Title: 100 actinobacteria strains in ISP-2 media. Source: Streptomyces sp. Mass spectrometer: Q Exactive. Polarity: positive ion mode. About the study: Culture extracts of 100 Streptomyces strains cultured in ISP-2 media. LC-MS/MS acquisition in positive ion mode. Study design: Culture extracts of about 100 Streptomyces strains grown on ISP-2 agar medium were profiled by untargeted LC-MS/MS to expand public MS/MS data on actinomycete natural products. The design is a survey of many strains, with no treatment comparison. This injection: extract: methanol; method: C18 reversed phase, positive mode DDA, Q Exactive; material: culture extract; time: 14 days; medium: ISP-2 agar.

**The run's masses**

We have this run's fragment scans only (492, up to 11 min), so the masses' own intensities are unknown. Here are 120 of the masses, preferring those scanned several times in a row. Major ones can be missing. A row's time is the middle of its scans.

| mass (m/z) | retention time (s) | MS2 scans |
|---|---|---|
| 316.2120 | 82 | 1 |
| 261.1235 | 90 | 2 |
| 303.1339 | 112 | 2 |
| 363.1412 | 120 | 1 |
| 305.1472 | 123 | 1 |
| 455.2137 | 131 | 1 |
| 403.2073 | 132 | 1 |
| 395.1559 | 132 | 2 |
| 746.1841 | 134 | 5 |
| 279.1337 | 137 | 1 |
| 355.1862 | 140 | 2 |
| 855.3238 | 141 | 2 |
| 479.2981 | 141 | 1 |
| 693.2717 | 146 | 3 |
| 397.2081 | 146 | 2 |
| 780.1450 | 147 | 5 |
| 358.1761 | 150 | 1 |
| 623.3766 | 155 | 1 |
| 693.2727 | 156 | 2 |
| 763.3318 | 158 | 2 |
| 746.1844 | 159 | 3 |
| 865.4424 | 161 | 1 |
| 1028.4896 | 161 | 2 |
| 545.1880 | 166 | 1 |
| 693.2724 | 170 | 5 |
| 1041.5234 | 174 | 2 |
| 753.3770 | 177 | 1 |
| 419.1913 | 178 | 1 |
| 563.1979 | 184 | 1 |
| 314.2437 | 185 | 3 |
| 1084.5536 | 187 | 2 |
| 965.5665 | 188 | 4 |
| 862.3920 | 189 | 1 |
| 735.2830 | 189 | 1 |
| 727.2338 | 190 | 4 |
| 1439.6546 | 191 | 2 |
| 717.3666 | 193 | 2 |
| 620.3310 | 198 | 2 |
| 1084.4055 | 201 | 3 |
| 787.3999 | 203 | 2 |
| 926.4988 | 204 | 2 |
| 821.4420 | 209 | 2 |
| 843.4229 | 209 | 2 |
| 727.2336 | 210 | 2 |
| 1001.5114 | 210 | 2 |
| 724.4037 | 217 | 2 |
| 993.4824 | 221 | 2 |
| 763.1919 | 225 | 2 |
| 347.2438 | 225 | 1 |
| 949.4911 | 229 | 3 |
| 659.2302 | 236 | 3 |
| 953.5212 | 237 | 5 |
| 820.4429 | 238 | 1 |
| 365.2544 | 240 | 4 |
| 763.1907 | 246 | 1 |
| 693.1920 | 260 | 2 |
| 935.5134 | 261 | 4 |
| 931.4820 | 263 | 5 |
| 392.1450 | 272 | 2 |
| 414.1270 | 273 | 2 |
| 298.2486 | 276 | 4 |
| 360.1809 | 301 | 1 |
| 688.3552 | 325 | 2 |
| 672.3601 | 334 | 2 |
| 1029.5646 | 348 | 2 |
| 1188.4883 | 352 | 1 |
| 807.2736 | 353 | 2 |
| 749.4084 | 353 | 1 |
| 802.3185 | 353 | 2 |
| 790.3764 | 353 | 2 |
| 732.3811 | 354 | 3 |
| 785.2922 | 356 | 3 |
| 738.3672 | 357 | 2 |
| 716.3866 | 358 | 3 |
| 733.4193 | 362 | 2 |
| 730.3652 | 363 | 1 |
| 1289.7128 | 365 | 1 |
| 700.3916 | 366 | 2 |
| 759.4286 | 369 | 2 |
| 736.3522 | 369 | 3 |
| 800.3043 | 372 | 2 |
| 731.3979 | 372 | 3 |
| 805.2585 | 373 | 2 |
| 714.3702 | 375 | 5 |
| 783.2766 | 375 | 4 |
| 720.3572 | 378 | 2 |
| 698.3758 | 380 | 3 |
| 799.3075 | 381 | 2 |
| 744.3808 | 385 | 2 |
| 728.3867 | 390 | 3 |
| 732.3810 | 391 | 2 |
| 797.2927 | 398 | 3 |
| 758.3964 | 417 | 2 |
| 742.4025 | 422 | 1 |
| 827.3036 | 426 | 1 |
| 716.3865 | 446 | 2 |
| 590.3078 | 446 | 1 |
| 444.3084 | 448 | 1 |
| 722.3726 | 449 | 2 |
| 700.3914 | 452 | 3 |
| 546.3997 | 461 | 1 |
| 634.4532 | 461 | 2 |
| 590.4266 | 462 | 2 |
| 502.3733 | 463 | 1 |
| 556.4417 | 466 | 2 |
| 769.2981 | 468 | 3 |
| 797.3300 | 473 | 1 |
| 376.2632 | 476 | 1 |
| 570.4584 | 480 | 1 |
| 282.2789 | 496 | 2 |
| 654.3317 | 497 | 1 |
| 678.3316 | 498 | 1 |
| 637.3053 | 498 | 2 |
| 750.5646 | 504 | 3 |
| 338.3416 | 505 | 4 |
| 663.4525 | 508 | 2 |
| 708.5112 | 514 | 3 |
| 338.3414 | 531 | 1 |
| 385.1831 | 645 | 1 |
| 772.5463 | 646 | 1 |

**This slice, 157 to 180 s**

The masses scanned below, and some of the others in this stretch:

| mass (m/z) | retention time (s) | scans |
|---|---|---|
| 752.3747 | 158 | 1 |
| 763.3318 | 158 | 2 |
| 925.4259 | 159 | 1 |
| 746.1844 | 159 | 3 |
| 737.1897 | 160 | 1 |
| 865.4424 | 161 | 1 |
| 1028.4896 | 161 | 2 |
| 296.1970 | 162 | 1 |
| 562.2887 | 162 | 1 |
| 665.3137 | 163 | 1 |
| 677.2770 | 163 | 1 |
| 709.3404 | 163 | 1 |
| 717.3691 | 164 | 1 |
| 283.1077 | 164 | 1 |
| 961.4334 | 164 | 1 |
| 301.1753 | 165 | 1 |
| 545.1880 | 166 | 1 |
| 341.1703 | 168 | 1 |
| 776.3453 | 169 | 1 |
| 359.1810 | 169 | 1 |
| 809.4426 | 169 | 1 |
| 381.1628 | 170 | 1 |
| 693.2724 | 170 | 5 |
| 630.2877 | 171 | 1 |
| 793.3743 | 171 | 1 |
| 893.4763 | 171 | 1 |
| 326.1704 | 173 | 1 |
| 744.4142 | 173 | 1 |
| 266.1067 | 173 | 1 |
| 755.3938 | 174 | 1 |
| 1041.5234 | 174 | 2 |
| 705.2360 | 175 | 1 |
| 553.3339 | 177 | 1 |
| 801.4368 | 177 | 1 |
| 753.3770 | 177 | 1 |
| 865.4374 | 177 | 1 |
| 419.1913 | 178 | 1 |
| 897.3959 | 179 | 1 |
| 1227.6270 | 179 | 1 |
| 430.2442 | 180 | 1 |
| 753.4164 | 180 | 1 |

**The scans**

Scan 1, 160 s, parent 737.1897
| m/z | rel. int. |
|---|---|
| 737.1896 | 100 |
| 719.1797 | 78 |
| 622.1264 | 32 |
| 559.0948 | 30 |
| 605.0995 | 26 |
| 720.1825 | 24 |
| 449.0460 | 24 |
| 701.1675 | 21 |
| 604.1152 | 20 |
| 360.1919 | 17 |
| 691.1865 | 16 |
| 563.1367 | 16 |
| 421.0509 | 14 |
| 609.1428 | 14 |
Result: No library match. Ranked ion formulas (unconfirmed): C28H37N2O21+ 0.36. Neutral losses: H2O to 719.1797, 2 H2O to 701.1675, CH2O2 to 691.1865.

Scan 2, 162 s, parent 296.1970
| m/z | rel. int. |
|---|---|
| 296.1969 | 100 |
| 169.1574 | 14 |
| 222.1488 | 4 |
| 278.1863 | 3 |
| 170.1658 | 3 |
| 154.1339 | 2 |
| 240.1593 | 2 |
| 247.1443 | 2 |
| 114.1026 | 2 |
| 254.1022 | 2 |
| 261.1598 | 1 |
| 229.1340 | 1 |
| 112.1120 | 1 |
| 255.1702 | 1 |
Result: C15H26N3O3+; most likely C15H25N3O3 as [M+H]+. No structure assigned. Estimated probability 0.82.

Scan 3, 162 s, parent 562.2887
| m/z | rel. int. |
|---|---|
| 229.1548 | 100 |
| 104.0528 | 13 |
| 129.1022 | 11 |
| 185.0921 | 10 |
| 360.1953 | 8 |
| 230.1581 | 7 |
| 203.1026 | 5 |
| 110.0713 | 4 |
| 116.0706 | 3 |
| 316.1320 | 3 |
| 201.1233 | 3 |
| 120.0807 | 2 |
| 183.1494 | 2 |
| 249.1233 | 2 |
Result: C24H44N5O8S+; most likely C24H43N5O8S as [M+H]+. No structure assigned. Estimated probability 0.88.

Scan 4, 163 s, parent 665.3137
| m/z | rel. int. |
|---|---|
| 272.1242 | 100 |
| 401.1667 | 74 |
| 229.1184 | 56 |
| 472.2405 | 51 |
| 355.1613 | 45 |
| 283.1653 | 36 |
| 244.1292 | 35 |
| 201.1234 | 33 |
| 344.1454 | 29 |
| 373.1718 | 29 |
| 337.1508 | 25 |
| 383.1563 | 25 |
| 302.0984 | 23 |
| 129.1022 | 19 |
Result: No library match. No formula scored well.

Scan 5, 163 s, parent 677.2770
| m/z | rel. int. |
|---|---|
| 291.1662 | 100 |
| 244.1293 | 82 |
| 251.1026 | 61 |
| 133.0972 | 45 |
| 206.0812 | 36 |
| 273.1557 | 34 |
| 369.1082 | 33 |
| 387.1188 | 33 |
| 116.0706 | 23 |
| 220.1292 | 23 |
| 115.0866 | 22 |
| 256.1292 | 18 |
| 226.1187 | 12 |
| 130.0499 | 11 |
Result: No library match. No formula scored well. Fragments with one fitting formula: 133.0972 C5H13N2O2+, 130.0499 C5H8NO3+, 116.0706 C5H10NO2+, 115.0866 C5H11N2O+.

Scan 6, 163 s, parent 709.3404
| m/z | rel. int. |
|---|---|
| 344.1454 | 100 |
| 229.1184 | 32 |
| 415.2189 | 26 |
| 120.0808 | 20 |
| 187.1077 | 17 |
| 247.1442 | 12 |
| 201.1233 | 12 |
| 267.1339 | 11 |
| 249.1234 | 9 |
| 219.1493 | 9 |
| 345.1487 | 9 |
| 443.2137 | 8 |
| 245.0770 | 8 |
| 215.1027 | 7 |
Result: C32H49N6O12+; most likely C32H48N6O12 as [M+H]+. No structure assigned. Estimated probability 0.99. Likely class: Carboxylic acids and derivatives.

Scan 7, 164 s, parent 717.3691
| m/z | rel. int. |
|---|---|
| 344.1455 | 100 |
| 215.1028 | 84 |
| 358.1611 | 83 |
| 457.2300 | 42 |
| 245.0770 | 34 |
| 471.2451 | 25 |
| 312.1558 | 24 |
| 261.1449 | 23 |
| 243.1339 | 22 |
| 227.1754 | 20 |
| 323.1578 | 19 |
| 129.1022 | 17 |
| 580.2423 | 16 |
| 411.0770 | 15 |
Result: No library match. No formula scored well.

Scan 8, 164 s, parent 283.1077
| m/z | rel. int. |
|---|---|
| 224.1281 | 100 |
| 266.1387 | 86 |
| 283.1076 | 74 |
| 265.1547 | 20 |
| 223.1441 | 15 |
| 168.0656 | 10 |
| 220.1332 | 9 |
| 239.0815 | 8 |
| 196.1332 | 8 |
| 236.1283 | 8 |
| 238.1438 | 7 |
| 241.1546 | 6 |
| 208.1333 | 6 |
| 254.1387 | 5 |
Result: Ion formula probably C16H15N2O3+. A better scan would help confirm this. Much of the strong signal is not assigned to this ion.

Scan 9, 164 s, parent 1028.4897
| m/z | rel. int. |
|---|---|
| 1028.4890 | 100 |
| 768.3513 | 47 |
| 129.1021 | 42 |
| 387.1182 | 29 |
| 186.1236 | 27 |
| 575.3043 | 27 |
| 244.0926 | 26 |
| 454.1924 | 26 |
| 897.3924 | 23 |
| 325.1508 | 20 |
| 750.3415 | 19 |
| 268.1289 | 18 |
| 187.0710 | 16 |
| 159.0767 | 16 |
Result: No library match. No formula scored well. Fragments with one fitting formula: 159.0767 C6H11N2O3+.

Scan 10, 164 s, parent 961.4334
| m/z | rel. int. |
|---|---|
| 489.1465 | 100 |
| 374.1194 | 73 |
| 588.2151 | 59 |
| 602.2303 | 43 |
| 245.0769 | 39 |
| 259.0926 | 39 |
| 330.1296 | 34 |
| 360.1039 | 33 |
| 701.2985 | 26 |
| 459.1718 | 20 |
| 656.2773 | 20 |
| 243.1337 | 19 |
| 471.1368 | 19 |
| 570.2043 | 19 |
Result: Ion formula probably C40H65N8O19+. Estimated probability 0.61.

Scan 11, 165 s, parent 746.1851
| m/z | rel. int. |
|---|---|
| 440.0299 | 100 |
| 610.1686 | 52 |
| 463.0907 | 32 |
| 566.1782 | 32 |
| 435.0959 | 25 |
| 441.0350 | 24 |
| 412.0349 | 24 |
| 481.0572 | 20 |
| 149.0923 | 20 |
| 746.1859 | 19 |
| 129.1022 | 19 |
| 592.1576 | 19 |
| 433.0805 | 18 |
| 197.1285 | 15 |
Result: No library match. No formula scored well. Fragments with one fitting formula: 149.0923 C5H13N2O3+.

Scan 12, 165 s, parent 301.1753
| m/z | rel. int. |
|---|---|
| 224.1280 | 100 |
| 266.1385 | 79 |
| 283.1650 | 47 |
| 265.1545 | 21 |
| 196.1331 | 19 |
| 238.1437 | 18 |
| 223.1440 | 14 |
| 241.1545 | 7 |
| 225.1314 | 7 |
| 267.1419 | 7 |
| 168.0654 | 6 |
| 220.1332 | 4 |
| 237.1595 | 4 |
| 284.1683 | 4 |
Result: Assigned product ions: 266.1385 C14H20NO4+, 224.1280 C12H18NO3+. C14H25N2O5+; most likely C14H24N2O5 as [M+H]+. No structure assigned. Estimated probability 0.92.

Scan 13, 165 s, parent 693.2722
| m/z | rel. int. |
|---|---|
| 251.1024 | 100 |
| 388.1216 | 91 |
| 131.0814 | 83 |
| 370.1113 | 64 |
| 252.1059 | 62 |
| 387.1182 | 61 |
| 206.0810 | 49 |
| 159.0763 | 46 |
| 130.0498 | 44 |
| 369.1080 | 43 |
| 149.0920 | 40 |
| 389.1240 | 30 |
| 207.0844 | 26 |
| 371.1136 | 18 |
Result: C30H41N6O13+; most likely C30H40N6O13 as [M+H]+. No structure assigned. Estimated probability 0.79.
Ranked candidates for C30H40N6O13 [M+H]+:
  O=CN(O)CCCC(NC(=O)C(CCCNC(=O)c1cccc(O)c1O)NC(=O)c1cccc(O)c1O)C(=O)NC(CCCNO)C(=O)O (in silico) (0.18)
  none of these (0.82)

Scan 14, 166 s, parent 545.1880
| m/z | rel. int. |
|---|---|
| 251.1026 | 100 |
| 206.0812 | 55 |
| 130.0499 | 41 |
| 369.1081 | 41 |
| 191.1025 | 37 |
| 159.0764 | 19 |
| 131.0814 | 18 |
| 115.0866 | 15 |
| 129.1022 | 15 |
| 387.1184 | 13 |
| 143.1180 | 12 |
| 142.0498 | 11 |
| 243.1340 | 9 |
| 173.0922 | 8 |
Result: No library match. No formula scored well. Fragments with one fitting formula: 159.0764 C6H11N2O3+, 143.1180 C7H15N2O+, 131.0814 C5H11N2O2+, 130.0499 C5H8NO3+, 115.0866 C5H11N2O+.

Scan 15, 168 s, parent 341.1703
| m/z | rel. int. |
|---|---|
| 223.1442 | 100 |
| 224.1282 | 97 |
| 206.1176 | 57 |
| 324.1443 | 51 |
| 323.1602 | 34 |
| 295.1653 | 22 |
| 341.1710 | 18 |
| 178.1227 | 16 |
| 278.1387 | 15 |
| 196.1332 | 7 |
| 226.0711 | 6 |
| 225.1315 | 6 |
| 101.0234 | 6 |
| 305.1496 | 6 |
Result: Ion formula C16H25N2O6+; adduct and structure open. Estimated probability 0.98.

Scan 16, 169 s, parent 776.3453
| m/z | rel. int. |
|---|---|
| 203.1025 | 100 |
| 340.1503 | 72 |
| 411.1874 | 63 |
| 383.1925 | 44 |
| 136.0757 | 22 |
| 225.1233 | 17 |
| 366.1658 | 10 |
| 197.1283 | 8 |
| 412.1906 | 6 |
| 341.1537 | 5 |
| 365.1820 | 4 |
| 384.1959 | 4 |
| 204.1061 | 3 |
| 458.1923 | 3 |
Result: Fragments: 225.1233 C11H17N2O3+, 203.1025 C8H15N2O4+, 136.0757 C8H10NO+. C35H50N7O13+; most likely C35H49N7O13 as [M+H]+. No structure assigned. Estimated probability 0.96. Likely class: Polypeptides.
Ranked candidates for C35H49N7O13 [M+H]+:
  CC(C)CC(NC(=O)C1CCC(=O)N1)C(=O)NC(CC(=O)O)C(=O)NC(C)C(=O)NC(Cc1ccc(O)cc1)C(=O)N1CCCC1C(=O)NC(CO)C(=O)O (in silico) (0.10)
  none of these (0.90)

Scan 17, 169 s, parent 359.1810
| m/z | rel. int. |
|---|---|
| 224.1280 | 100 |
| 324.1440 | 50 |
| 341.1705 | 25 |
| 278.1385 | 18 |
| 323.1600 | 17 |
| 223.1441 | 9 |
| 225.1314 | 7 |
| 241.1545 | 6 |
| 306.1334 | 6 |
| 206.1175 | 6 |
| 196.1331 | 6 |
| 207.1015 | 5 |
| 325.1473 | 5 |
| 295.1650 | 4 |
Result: C16H27N2O7+; most likely C16H26N2O7 as [M+H]+. No structure assigned. Estimated probability 0.97.

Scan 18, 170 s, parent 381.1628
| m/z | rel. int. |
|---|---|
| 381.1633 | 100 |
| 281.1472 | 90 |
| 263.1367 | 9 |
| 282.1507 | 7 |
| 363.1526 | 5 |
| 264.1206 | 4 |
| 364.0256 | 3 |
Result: Elutes with scan 17, and together they fit one molecule, C16H26N2O7, as [M+H]+ there and [M+Na]+ here. That would make the ion C16H26N2NaO7+.

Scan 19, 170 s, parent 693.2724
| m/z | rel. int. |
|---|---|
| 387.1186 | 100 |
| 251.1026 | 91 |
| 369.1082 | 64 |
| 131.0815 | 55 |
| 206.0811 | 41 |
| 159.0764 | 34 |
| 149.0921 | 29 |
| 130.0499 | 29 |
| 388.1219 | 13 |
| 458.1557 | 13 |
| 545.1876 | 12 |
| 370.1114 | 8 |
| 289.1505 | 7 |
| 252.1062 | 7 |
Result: C30H41N6O13+; most likely C30H40N6O13 as [M+H]+. No structure assigned. Estimated probability 0.82.
Ranked candidates for C30H40N6O13 [M+H]+:
  O=CN(O)CCCC(NC(=O)C(CCCNC(=O)c1cccc(O)c1O)NC(=O)c1cccc(O)c1O)C(=O)NC(CCCNO)C(=O)O (in silico) (0.18)
  none of these (0.82)

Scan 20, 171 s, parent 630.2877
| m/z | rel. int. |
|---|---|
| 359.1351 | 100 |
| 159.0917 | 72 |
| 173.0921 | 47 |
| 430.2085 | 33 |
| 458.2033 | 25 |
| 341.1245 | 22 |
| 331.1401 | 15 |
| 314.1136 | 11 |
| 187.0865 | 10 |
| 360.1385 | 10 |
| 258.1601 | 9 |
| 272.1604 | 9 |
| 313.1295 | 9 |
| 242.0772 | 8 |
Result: Fragment formulas: 458.2033 C22H28N5O6+, 173.0921 C7H13N2O3+, 159.0917 C10H11N2+. C29H40N7O9+; most likely C29H39N7O9 as [M+H]+. No structure assigned. Estimated probability 1.00.

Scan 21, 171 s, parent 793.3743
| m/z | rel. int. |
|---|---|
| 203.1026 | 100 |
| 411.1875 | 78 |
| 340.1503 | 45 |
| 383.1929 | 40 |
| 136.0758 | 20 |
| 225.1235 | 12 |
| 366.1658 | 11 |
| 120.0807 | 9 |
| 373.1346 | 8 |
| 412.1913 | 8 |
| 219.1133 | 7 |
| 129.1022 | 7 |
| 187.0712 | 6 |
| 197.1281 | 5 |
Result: Comes out with scan 16, and the two masses fit one molecule, C35H49N7O13, as [M+H]+ there and [M+NH4]+ here. So this ion is probably C35H53N8O13+.

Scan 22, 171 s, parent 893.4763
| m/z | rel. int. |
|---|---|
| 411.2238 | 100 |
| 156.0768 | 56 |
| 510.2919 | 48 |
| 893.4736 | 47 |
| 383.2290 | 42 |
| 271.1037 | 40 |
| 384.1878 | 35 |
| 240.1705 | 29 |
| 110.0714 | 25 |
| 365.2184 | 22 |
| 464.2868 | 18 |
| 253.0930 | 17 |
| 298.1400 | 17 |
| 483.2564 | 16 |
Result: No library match. No formula scored well.

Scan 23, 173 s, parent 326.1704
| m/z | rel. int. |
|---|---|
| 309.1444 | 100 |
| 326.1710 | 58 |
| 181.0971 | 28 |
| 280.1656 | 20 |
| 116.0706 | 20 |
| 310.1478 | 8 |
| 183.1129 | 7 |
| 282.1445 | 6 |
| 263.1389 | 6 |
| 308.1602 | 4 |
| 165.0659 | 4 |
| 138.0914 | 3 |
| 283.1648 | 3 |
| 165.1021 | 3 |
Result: Assigned product ions: 309.1444 C15H21N2O5+, 181.0971 C9H13N2O2+. C15H24N3O5+; most likely C15H23N3O5 as [M+H]+. No structure assigned. Estimated probability 0.76.

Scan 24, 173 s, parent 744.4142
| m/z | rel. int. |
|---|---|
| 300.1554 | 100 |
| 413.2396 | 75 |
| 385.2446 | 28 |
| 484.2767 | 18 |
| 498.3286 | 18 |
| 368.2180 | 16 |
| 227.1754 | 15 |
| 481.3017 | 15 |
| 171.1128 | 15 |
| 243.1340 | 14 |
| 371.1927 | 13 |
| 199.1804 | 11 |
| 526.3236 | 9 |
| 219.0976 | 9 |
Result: Ion formula probably C33H58N7O12+. Estimated probability 0.58.

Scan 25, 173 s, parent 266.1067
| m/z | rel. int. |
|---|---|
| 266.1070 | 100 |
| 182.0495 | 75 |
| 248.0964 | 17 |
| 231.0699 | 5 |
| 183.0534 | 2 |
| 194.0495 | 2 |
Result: Likely CSc1nc(NCC=C(C)CO)c2[nH]cnc2n1 (C11H15N5OS, [M+H]+). Estimated probability 0.80. Likely class: Imidazopyrimidines.
Ranked candidates for C11H15N5OS [M+H]+:
  CSc1nc(NCC=C(C)CO)c2[nH]cnc2n1 (0.80)
  none of these (0.20)

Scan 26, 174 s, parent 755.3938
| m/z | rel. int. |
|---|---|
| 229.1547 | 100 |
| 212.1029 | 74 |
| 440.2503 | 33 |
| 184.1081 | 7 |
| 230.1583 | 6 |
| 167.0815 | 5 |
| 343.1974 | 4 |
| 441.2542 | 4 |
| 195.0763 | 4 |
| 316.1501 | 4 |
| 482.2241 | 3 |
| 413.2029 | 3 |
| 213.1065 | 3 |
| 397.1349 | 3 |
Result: C33H55N8O12+; most likely C33H54N8O12 as [M+H]+. No structure assigned. Estimated probability 0.94.

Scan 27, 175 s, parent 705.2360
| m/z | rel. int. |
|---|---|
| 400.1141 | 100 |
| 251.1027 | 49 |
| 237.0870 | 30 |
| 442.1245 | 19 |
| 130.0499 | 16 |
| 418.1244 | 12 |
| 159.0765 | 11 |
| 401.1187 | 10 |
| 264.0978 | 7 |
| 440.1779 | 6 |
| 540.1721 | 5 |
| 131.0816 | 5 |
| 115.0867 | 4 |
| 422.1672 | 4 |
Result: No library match. No formula scored well. Fragments with one fitting formula: 159.0765 C6H11N2O3+, 130.0499 C5H8NO3+.

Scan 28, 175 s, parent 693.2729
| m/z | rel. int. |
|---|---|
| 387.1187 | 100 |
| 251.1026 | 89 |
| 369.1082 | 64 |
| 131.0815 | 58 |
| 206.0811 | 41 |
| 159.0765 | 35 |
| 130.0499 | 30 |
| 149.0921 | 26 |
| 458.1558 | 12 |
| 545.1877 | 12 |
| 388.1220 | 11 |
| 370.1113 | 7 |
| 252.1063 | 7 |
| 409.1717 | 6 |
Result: Assigned product ions: 387.1187 C19H19N2O7+, 206.0811 C11H12NO3+, 159.0765 C6H11N2O3+, 131.0815 C5H11N2O2+. C30H41N6O13+; most likely C30H40N6O13 as [M+H]+. No structure assigned. Estimated probability 0.82.
Ranked candidates for C30H40N6O13 [M+H]+:
  O=CN(O)CCCC(NC(=O)C(CCCNC(=O)c1cccc(O)c1O)NC(=O)c1cccc(O)c1O)C(=O)NC(CCCNO)C(=O)O (in silico) (0.18)
  none of these (0.82)

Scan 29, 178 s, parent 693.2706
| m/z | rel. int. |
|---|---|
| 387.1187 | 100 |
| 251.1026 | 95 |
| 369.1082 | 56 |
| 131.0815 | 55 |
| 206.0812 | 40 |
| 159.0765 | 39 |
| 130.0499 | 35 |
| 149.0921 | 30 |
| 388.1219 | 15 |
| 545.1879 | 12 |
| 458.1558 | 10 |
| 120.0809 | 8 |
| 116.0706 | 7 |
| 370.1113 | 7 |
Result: C30H41N6O13+; most likely C30H40N6O13 as [M+H]+. No structure assigned. Estimated probability 0.82.
Ranked candidates for C30H40N6O13 [M+H]+:
  O=CN(O)CCCC(NC(=O)C(CCCNC(=O)c1cccc(O)c1O)NC(=O)c1cccc(O)c1O)C(=O)NC(CCCNO)C(=O)O (in silico) (0.18)
  none of these (0.82)

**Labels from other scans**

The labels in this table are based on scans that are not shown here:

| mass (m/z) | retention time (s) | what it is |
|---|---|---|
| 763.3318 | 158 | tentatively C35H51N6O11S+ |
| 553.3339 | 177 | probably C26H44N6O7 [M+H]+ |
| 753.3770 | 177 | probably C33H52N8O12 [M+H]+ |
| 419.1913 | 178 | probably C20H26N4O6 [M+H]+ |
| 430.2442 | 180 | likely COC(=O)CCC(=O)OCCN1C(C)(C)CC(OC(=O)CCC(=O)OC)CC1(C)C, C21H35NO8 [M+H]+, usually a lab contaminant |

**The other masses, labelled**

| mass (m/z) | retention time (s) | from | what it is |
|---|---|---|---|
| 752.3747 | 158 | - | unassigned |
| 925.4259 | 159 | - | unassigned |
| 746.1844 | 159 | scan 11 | unassigned |
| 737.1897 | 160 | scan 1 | unassigned |
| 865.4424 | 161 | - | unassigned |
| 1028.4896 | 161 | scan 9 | unassigned |
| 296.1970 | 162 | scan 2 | probably C15H25N3O3 [M+H]+ |
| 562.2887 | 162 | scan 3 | probably C24H43N5O8S [M+H]+ |
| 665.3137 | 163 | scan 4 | unassigned |
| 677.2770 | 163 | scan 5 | unassigned |
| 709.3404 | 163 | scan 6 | probably C32H48N6O12 [M+H]+ |
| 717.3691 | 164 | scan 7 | unassigned |
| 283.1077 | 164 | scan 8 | tentatively C16H15N2O3+ (the spectrum may be mixed) |
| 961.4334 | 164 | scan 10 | tentatively C40H65N8O19+ |
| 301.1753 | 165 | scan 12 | probably C14H24N2O5 [M+H]+ |
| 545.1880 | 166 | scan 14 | unassigned |
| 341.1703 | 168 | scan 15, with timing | probably [M+H-H2O]+ of the molecule that gives 359.1810 (C16H26N2O7) |
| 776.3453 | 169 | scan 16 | probably C35H49N7O13 [M+H]+ |
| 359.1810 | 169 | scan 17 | probably C16H26N2O7 [M+H]+ |
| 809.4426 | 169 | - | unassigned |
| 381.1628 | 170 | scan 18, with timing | probably [M+Na]+ of the molecule that gives 359.1810 (C16H26N2O7) |
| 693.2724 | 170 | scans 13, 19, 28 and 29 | probably C30H40N6O13 [M+H]+ |
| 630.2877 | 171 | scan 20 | probably C29H39N7O9 [M+H]+ |
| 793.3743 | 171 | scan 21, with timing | probably [M+NH4]+ of the molecule that gives 776.3453 (C35H49N7O13) |
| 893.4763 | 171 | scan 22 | unassigned |
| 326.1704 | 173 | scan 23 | probably C15H23N3O5 [M+H]+ |
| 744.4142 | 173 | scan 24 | tentatively C33H58N7O12+ |
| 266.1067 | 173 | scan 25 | likely CSc1nc(NCC=C(C)CO)c2[nH]cnc2n1, C11H15N5OS [M+H]+ |
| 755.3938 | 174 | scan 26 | probably C33H54N8O12 [M+H]+ |
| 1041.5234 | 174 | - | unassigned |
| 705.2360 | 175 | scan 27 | unassigned |
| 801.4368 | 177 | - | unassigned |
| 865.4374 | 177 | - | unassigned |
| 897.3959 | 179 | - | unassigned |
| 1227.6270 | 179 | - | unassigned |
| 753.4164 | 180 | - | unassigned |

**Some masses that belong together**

- At 169 s, 2 masses probably come from one molecule, C35H49N7O13: 776.3453 [M+H]+ and 793.3743 [M+NH4]+.
- At 169 s, 3 masses probably come from one molecule, C16H26N2O7: 359.1810 [M+H]+, 381.1628 [M+Na]+ and 341.1703 [M+H-H2O]+.